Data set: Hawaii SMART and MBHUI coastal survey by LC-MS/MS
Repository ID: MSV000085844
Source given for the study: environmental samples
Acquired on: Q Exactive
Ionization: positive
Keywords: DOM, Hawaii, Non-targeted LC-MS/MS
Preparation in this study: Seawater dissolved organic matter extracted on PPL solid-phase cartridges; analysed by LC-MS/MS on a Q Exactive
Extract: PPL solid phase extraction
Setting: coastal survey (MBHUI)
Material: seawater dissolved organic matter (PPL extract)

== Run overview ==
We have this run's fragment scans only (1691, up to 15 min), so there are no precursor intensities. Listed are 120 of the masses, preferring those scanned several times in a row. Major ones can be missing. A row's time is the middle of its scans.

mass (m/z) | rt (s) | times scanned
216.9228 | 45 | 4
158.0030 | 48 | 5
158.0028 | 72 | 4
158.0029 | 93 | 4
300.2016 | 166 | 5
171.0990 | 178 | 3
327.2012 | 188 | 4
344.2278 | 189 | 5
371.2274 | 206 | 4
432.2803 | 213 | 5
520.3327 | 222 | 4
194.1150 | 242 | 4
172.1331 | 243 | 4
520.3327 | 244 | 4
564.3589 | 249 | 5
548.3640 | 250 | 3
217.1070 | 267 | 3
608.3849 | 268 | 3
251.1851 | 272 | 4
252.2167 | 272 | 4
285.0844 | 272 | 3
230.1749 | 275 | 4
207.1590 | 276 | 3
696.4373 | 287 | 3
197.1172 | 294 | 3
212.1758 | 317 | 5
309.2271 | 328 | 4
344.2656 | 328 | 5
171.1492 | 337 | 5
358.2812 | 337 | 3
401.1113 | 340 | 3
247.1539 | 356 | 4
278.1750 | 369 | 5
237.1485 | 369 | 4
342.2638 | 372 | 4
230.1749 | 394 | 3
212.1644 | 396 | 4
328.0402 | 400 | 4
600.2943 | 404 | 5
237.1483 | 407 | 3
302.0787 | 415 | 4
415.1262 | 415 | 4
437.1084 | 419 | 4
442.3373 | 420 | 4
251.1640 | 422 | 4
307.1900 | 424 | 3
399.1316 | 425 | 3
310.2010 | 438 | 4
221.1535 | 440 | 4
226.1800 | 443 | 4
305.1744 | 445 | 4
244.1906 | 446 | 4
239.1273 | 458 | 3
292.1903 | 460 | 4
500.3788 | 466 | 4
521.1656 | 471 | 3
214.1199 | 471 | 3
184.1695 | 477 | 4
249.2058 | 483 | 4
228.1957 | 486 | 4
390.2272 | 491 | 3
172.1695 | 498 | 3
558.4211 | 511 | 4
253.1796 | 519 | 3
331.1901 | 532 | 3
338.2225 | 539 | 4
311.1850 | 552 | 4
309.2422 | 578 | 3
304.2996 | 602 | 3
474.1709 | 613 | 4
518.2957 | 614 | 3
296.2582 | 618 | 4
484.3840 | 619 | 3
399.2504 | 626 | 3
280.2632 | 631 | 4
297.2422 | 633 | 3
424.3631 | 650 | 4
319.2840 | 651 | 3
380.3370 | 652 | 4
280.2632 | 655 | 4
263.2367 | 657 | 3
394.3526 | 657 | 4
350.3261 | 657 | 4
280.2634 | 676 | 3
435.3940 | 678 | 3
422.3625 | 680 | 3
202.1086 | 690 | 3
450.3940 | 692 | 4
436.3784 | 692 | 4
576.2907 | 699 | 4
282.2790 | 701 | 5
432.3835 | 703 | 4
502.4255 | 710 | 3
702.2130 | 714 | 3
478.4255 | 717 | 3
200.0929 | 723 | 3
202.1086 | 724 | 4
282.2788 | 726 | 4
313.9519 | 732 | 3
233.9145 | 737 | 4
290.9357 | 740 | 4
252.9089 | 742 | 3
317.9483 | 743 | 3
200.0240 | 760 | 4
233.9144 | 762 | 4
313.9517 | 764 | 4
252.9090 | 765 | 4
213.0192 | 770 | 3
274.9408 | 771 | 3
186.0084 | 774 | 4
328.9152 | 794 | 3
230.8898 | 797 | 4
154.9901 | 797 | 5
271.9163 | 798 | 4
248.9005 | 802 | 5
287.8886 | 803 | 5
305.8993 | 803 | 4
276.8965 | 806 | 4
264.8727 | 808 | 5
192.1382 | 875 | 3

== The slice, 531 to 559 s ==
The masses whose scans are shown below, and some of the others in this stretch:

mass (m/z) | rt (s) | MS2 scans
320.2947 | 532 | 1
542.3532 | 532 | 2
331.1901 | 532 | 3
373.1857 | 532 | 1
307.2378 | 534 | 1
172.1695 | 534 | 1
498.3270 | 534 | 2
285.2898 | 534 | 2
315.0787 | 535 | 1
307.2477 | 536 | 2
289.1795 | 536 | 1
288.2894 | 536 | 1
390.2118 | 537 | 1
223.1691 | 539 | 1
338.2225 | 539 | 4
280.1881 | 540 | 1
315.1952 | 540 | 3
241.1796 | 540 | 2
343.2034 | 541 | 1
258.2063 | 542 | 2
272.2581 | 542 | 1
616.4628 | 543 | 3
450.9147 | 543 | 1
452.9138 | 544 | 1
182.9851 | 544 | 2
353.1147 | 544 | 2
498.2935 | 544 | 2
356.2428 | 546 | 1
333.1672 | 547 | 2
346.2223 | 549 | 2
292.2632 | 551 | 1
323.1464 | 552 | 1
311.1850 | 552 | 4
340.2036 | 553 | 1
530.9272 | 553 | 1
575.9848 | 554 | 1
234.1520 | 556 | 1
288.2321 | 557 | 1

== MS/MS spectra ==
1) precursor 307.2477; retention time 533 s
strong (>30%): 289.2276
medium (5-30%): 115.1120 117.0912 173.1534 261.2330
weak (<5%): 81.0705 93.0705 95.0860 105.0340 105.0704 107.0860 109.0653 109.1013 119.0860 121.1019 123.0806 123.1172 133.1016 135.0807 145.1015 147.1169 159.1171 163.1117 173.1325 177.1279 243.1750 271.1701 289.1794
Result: Ion formula C16H35O5+; adduct and structure open. This scan alone may not settle the call. Some main peaks are unassigned, so the spectrum may be mixed.

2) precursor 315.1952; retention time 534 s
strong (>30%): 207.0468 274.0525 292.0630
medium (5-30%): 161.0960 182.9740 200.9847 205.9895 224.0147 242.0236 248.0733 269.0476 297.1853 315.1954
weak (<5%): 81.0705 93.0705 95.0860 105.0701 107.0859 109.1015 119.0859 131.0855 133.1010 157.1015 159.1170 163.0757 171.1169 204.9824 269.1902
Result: Ion formula C20H27O3+; adduct and structure open. Some main peaks are unassigned, so the spectrum may be mixed.

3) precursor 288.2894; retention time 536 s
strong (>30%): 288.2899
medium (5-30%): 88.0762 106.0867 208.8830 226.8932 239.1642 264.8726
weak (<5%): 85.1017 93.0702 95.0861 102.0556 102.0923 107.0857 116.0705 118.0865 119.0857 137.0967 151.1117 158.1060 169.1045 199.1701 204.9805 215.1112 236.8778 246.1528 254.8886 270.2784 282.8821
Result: Ion formula C17H38NO2+; adduct and structure open.

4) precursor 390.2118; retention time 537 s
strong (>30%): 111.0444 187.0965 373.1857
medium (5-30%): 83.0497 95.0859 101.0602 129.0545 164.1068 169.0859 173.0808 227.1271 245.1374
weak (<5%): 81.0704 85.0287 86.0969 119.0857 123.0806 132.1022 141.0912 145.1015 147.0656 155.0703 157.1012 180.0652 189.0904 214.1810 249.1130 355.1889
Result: Ion formula C18H32NO8+; adduct and structure open. (p = 1.00).
Peak formulas, by exact mass: 373.1857 C18H29O8+ (loss of NH3); 187.0965 C9H15O4+; 180.0652 C9H10NO3+; 173.0808 C8H13O4+; 169.0859 C9H13O3+; 164.1068 C10H14NO+; 147.0656 C6H11O4+; 129.0545 C6H9O3+; 123.0806 C8H11O+; 111.0444 C6H7O2+; 101.0602 C5H9O2+; 95.0859 C7H11+; 83.0497 C5H7O+

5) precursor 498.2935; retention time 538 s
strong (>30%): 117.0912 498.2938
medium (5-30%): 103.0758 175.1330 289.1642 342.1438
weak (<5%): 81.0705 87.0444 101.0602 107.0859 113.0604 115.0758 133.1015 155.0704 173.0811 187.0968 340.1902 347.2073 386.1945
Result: Best ion formula, uncertain: C26H41N3NaO5+. (p = 0.68).
Peak formulas, by exact mass: 498.2938 C26H41N3NaO5+ precursor; 342.1438 C16H21N3NaO4+; 340.1902 C19H27NNaO3+; 175.1330 C9H19O3+; 173.0811 C8H13O4+; 117.0912 C6H13O2+; 113.0604 C6H9O2+; 103.0758 C5H11O2+; 101.0602 C5H9O2+
Possible structures for C26H41N3O5 [M+Na]+ (probability): CC(C)CC(C=O)NC(=O)C(CC(C)C)NC(=O)C(CC(C)C)NC(=O)OCc1ccccc1, p=11%; other, p=89%

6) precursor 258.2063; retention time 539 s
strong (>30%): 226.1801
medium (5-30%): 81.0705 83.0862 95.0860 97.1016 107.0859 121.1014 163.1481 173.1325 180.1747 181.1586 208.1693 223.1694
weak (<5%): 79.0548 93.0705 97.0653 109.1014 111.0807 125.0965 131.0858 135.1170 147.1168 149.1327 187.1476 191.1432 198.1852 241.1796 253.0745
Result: Ion formula C14H28NO3+; adduct and structure open. (p = 1.00).
Peak formulas, by exact mass: 241.1796 C14H25O3+ (loss of NH3); 226.1801 C13H24NO2+ (loss of CH4O); 223.1694 C14H23O2+ (loss of H2O + NH3); 208.1693 C13H22NO+; 198.1852 C12H24NO+ (loss of C2H4O2); 181.1586 C12H21O+ (loss of C2H7NO2); 180.1747 C12H22N+ (loss of C2H6O3); 173.1325 C13H17+; 163.1481 C12H19+; 131.0858 C10H11+; 121.1014 C9H13+; 107.0859 C8H11+; 97.1016 C7H13+; 97.0653 C6H9O+; 95.0860 C7H11+; 93.0705 C7H9+; 83.0862 C6H11+; 81.0705 C6H9+

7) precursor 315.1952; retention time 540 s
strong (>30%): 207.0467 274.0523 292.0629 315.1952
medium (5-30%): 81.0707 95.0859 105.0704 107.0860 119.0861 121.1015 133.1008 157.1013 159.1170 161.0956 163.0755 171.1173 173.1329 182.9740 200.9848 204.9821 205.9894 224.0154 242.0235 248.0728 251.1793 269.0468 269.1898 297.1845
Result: Ion formula C20H27O3+; adduct and structure open. Some main peaks are unassigned, so the spectrum may be mixed.

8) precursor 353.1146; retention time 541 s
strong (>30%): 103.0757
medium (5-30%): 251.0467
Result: Ion C17H22O6P+, likely [M+H]+ of C17H21O6P; structure open. (p = 0.74). Likely class: Organic phosphoric acids and derivatives.
Peak formulas, by exact mass: 251.0467 C12H12O4P+; 103.0757 C5H11O2+
Possible structures for C17H21O6P [M+H]+ (probability): COCCOCCOP(=O)(Oc1ccccc1)Oc1ccccc1 (in silico), p=18%; other, p=82%

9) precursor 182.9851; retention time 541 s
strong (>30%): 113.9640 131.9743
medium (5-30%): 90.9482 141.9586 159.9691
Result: Reads as inorganic or metal-containing ion. (p = 0.80)

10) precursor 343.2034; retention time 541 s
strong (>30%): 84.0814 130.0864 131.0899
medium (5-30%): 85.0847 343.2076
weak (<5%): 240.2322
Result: Low-mass fragments fit 130.0864 C6H12NO2+, 84.0814 C5H10N+. Possible markers: 84.0814 (lysine or pipecolate immonium). Ranked ion formulas (unconfirmed): C17H31N2O3S+, score 0.19.

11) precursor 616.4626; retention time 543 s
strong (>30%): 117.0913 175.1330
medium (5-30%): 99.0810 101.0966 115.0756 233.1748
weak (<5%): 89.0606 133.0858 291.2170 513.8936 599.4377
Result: [M+NH4]+ of C30H62O11: PPG (10), CC(O)COC(C)COC(C)COC(C)COC(C)COC(C)COC(C)COC(C)COC(C)COC(C)CO, or an isomer much like it. (p = 0.94).
Peak formulas, by exact mass: 233.1748 C12H25O4+; 175.1330 C9H19O3+; 117.0913 C6H13O2+; 115.0756 C6H11O2+; 101.0966 C6H13O+; 99.0810 C6H11O+
Possible structures for C30H62O11 [M+NH4]+ (probability): PPG (10), CC(O)COC(C)COC(C)COC(C)COC(C)COC(C)COC(C)COC(C)COC(C)COC(C)CO, p=48%; CC(O)COC(C)COC(C)COC(C)COC(C)COCC(C)OCC(C)OCC(C)OCC(C)OCC(C)O, p=10%; other, p=42%

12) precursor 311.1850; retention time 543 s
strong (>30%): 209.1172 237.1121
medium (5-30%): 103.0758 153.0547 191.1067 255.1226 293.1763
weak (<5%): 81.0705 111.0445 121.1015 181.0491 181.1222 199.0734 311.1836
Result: Ion C17H27O5+, likely [M+H]+ of C17H26O5; structure open. (p = 0.83).
Peak formulas, by exact mass: 311.1836 C17H27O5+ precursor; 293.1763 C17H25O4+ (loss of H2O); 255.1226 C13H19O5+ (loss of C4H8); 237.1121 C13H17O4+ (loss of C4H10O); 209.1172 C12H17O3+; 191.1067 C12H15O2+; 153.0547 C8H9O3+; 111.0445 C6H7O2+; 103.0758 C5H11O2+

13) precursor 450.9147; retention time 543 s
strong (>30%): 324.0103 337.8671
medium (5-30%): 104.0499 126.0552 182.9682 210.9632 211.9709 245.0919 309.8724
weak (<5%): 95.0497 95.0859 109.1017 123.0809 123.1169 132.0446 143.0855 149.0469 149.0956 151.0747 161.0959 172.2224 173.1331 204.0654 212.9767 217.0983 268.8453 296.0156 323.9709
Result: Low-mass fragments fit 126.0552 C6H8NO2+, 104.0499 C7H6N+.

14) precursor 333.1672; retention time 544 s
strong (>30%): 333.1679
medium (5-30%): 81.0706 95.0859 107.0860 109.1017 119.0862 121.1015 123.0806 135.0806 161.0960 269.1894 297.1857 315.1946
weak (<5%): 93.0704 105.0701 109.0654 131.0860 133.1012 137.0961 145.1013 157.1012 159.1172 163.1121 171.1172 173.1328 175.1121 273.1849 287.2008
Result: Elutes with scan 12, and the two masses fit one molecule, C17H26O5, as [M+H]+ there and [M+Na]+ here. So this ion is probably C17H26NaO5+.
Peak formulas, by exact mass: 333.1679 C17H26NaO5+ precursor; 175.1121 C12H15O+; 173.1328 C13H17+; 171.1172 C13H15+; 163.1121 C11H15O+; 161.0960 C11H13O+; 159.1172 C12H15+; 157.1012 C12H13+; 145.1013 C11H13+; 137.0961 C9H13O+; 135.0806 C9H11O+; 133.1012 C10H13+; 131.0860 C10H11+; 123.0806 C8H11O+; 121.1015 C9H13+; 119.0862 C9H11+; 109.1017 C8H13+; 109.0654 C7H9O+; 107.0860 C8H11+; 105.0701 C8H9+; 95.0859 C7H11+; 93.0704 C7H9+; 81.0706 C6H9+

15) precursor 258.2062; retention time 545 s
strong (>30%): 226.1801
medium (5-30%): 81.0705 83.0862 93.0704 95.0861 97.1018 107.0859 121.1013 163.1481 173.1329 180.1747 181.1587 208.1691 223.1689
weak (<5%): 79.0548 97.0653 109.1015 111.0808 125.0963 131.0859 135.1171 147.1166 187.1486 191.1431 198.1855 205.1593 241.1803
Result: Ion formula C14H28NO3+; adduct and structure open. (p = 1.00). Likely class: Fatty Acyls.
Peak formulas, by exact mass: 226.1801 C13H24NO2+ (loss of CH4O); 198.1855 C12H24NO+ (loss of C2H4O2); 181.1587 C12H21O+ (loss of C2H7NO2); 180.1747 C12H22N+ (loss of C2H6O3); 173.1329 C13H17+; 163.1481 C12H19+; 121.1013 C9H13+; 111.0808 C7H11O+; 107.0859 C8H11+; 97.1018 C7H13+; 95.0861 C7H11+; 93.0704 C7H9+; 83.0862 C6H11+; 81.0705 C6H9+

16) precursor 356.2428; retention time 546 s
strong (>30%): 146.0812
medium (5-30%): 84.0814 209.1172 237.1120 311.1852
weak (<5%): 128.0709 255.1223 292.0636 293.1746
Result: Ion formula C19H34NO5+; adduct and structure open. (p = 0.94).
Peak formulas, by exact mass: 311.1852 C17H27O5+ (loss of C2H7N); 209.1172 C12H17O3+; 146.0812 C6H12NO3+; 128.0709 C6H10NO2+; 84.0814 C5H10N+

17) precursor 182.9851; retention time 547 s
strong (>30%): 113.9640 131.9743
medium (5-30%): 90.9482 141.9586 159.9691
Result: Reads as inorganic or metal-containing ion. (p = 0.80)

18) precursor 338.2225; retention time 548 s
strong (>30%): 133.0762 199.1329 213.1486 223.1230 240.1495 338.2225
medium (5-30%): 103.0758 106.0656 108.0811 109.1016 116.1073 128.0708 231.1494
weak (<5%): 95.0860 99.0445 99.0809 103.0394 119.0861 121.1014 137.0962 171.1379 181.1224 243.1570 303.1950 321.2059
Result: Ion C21H28N3O+, likely [M+H]+ of C21H27N3O; structure open. (p = 0.84). Likely class: Benzene and substituted derivatives. This scan alone may not settle the call.
Peak formulas, by exact mass: 338.2225 C21H28N3O+ precursor; 240.1495 C15H18N3+ (loss of C6H10O); 231.1494 C14H19N2O+; 223.1230 C15H15N2+; 137.0962 C9H13O+; 133.0762 C8H9N2+; 119.0861 C9H11+; 116.1073 C6H14NO+; 109.1016 C8H13+; 108.0811 C7H10N+; 106.0656 C7H8N+; 99.0809 C6H11O+
Possible structures for C21H27N3O [M+H]+ (probability): CCCCCC(=O)NC(=Nc1ccc(C)cc1)Nc1ccc(C)cc1 (in silico), p=12%; other, p=88%

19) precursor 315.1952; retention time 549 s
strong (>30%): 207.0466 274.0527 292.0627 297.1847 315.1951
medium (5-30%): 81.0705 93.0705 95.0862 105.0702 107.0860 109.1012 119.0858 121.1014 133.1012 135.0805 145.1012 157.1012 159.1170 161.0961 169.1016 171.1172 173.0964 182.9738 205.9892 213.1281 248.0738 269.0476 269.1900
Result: Ion formula C20H27O3+; adduct and structure open. (p = 0.95).
Peak formulas, by exact mass: 315.1951 C20H27O3+ precursor; 297.1847 C20H25O2+ (loss of H2O); 269.1900 C19H25O+ (loss of CH2O2); 213.1281 C15H17O+; 173.0964 C12H13O+; 171.1172 C13H15+; 169.1016 C13H13+; 161.0961 C11H13O+; 159.1170 C12H15+; 157.1012 C12H13+; 145.1012 C11H13+; 135.0805 C9H11O+; 133.1012 C10H13+; 121.1014 C9H13+; 119.0858 C9H11+; 109.1012 C8H13+; 107.0860 C8H11+; 105.0702 C8H9+; 95.0862 C7H11+; 93.0705 C7H9+; 81.0705 C6H9+

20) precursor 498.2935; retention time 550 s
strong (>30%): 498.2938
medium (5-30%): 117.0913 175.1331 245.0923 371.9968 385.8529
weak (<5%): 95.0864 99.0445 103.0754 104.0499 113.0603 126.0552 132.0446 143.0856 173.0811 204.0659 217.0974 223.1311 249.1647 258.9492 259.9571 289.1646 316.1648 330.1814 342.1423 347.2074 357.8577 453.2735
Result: Low-mass fragments fit 126.0552 C6H8NO2+, 117.0913 C6H13O2+, 104.0499 C7H6N+, 95.0864 C7H11+.

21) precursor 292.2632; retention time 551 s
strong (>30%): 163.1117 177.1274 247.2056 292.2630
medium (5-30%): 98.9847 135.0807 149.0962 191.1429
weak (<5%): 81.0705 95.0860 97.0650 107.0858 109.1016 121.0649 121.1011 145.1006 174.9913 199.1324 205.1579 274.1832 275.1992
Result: Ion formula C19H34NO+; adduct and structure open. (p = 1.00).
Peak formulas, by exact mass: 292.2630 C19H34NO+ precursor; 247.2056 C17H27O+ (loss of C2H7N); 191.1429 C13H19O+; 177.1274 C12H17O+; 163.1117 C11H15O+; 149.0962 C10H13O+; 135.0807 C9H11O+

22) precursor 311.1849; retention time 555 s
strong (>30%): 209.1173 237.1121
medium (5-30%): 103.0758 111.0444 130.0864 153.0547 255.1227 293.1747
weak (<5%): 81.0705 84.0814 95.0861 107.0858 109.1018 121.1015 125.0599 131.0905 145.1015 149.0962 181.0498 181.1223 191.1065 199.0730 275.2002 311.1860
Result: Best ion formula, uncertain: C17H27O5+. (p = 0.83).
Peak formulas, by exact mass: 311.1860 C17H27O5+ precursor; 293.1747 C17H25O4+ (loss of H2O); 255.1227 C13H19O5+ (loss of C4H8); 237.1121 C13H17O4+ (loss of C4H10O); 209.1173 C12H17O3+; 191.1065 C12H15O2+; 181.1223 C11H17O2+; 181.0498 C9H9O4+; 153.0547 C8H9O3+; 111.0444 C6H7O2+; 103.0758 C5H11O2+

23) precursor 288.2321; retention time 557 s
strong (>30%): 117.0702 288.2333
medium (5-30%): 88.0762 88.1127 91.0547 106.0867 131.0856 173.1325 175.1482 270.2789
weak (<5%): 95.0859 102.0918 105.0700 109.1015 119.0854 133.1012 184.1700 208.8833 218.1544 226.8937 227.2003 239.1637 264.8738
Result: Ion formula C19H30NO+; adduct and structure open. (p = 0.99).
Peak formulas, by exact mass: 288.2333 C19H30NO+ precursor; 175.1482 C13H19+; 173.1325 C13H17+; 131.0856 C10H11+; 117.0702 C9H9+; 109.1015 C8H13+; 102.0918 C5H12NO+; 91.0547 C7H7+; 88.1127 C5H14N+; 88.0762 C4H10NO+

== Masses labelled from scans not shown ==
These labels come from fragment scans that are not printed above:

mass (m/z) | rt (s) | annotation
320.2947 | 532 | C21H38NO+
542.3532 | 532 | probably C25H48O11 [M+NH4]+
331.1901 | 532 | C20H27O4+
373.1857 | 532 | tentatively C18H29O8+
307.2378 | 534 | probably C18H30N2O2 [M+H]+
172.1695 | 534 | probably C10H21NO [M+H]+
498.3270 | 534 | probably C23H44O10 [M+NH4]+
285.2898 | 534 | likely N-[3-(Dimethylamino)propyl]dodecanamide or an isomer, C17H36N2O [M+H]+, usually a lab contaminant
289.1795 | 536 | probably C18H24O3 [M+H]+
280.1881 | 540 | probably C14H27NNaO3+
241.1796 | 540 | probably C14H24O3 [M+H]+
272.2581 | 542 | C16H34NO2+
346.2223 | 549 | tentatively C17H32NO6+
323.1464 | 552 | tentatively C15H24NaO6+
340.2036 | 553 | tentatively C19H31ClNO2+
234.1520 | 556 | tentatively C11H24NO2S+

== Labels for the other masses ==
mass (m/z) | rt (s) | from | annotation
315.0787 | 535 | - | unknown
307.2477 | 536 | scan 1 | probably C16H35O5+ (the spectrum may be mixed)
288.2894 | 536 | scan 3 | probably C17H38NO2+
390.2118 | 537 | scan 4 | C18H32NO8+
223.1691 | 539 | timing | probably [M+H-H2O]+ of the molecule that gives 241.1796 (C14H24O3)
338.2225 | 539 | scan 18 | probably C21H27N3O [M+H]+
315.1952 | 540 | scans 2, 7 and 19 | probably C20H27O3+ (the spectrum may be mixed)
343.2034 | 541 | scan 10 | unknown
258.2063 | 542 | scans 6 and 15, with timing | probably [M+NH4]+ of the molecule that gives 241.1796 (C14H24O3)
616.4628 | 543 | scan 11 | PPG (10) or an isomer, C30H62O11 [M+NH4]+, usually a lab contaminant
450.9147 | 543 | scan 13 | unknown
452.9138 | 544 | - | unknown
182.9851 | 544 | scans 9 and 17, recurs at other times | probably an inorganic or metal-containing ion (perhaps background, or a peak's tail)
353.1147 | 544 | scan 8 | probably C17H21O6P [M+H]+
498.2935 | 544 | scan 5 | tentatively C26H41N3NaO5+
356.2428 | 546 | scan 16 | C19H34NO5+
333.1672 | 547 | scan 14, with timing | probably [M+Na]+ of the molecule that gives 311.1850 (C17H26O5)
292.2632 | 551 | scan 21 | C19H34NO+
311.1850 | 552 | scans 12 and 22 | probably C17H26O5 [M+H]+
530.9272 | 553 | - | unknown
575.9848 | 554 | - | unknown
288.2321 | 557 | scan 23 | C19H30NO+

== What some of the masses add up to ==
- At 540 s, 3 masses probably come from one molecule, C14H24O3: 241.1796 [M+H]+, 258.2063 [M+NH4]+ and 223.1691 [M+H-H2O]+.
- At 552 s, 2 masses probably come from one molecule, C17H26O5: 311.1850 [M+H]+ and 333.1672 [M+Na]+.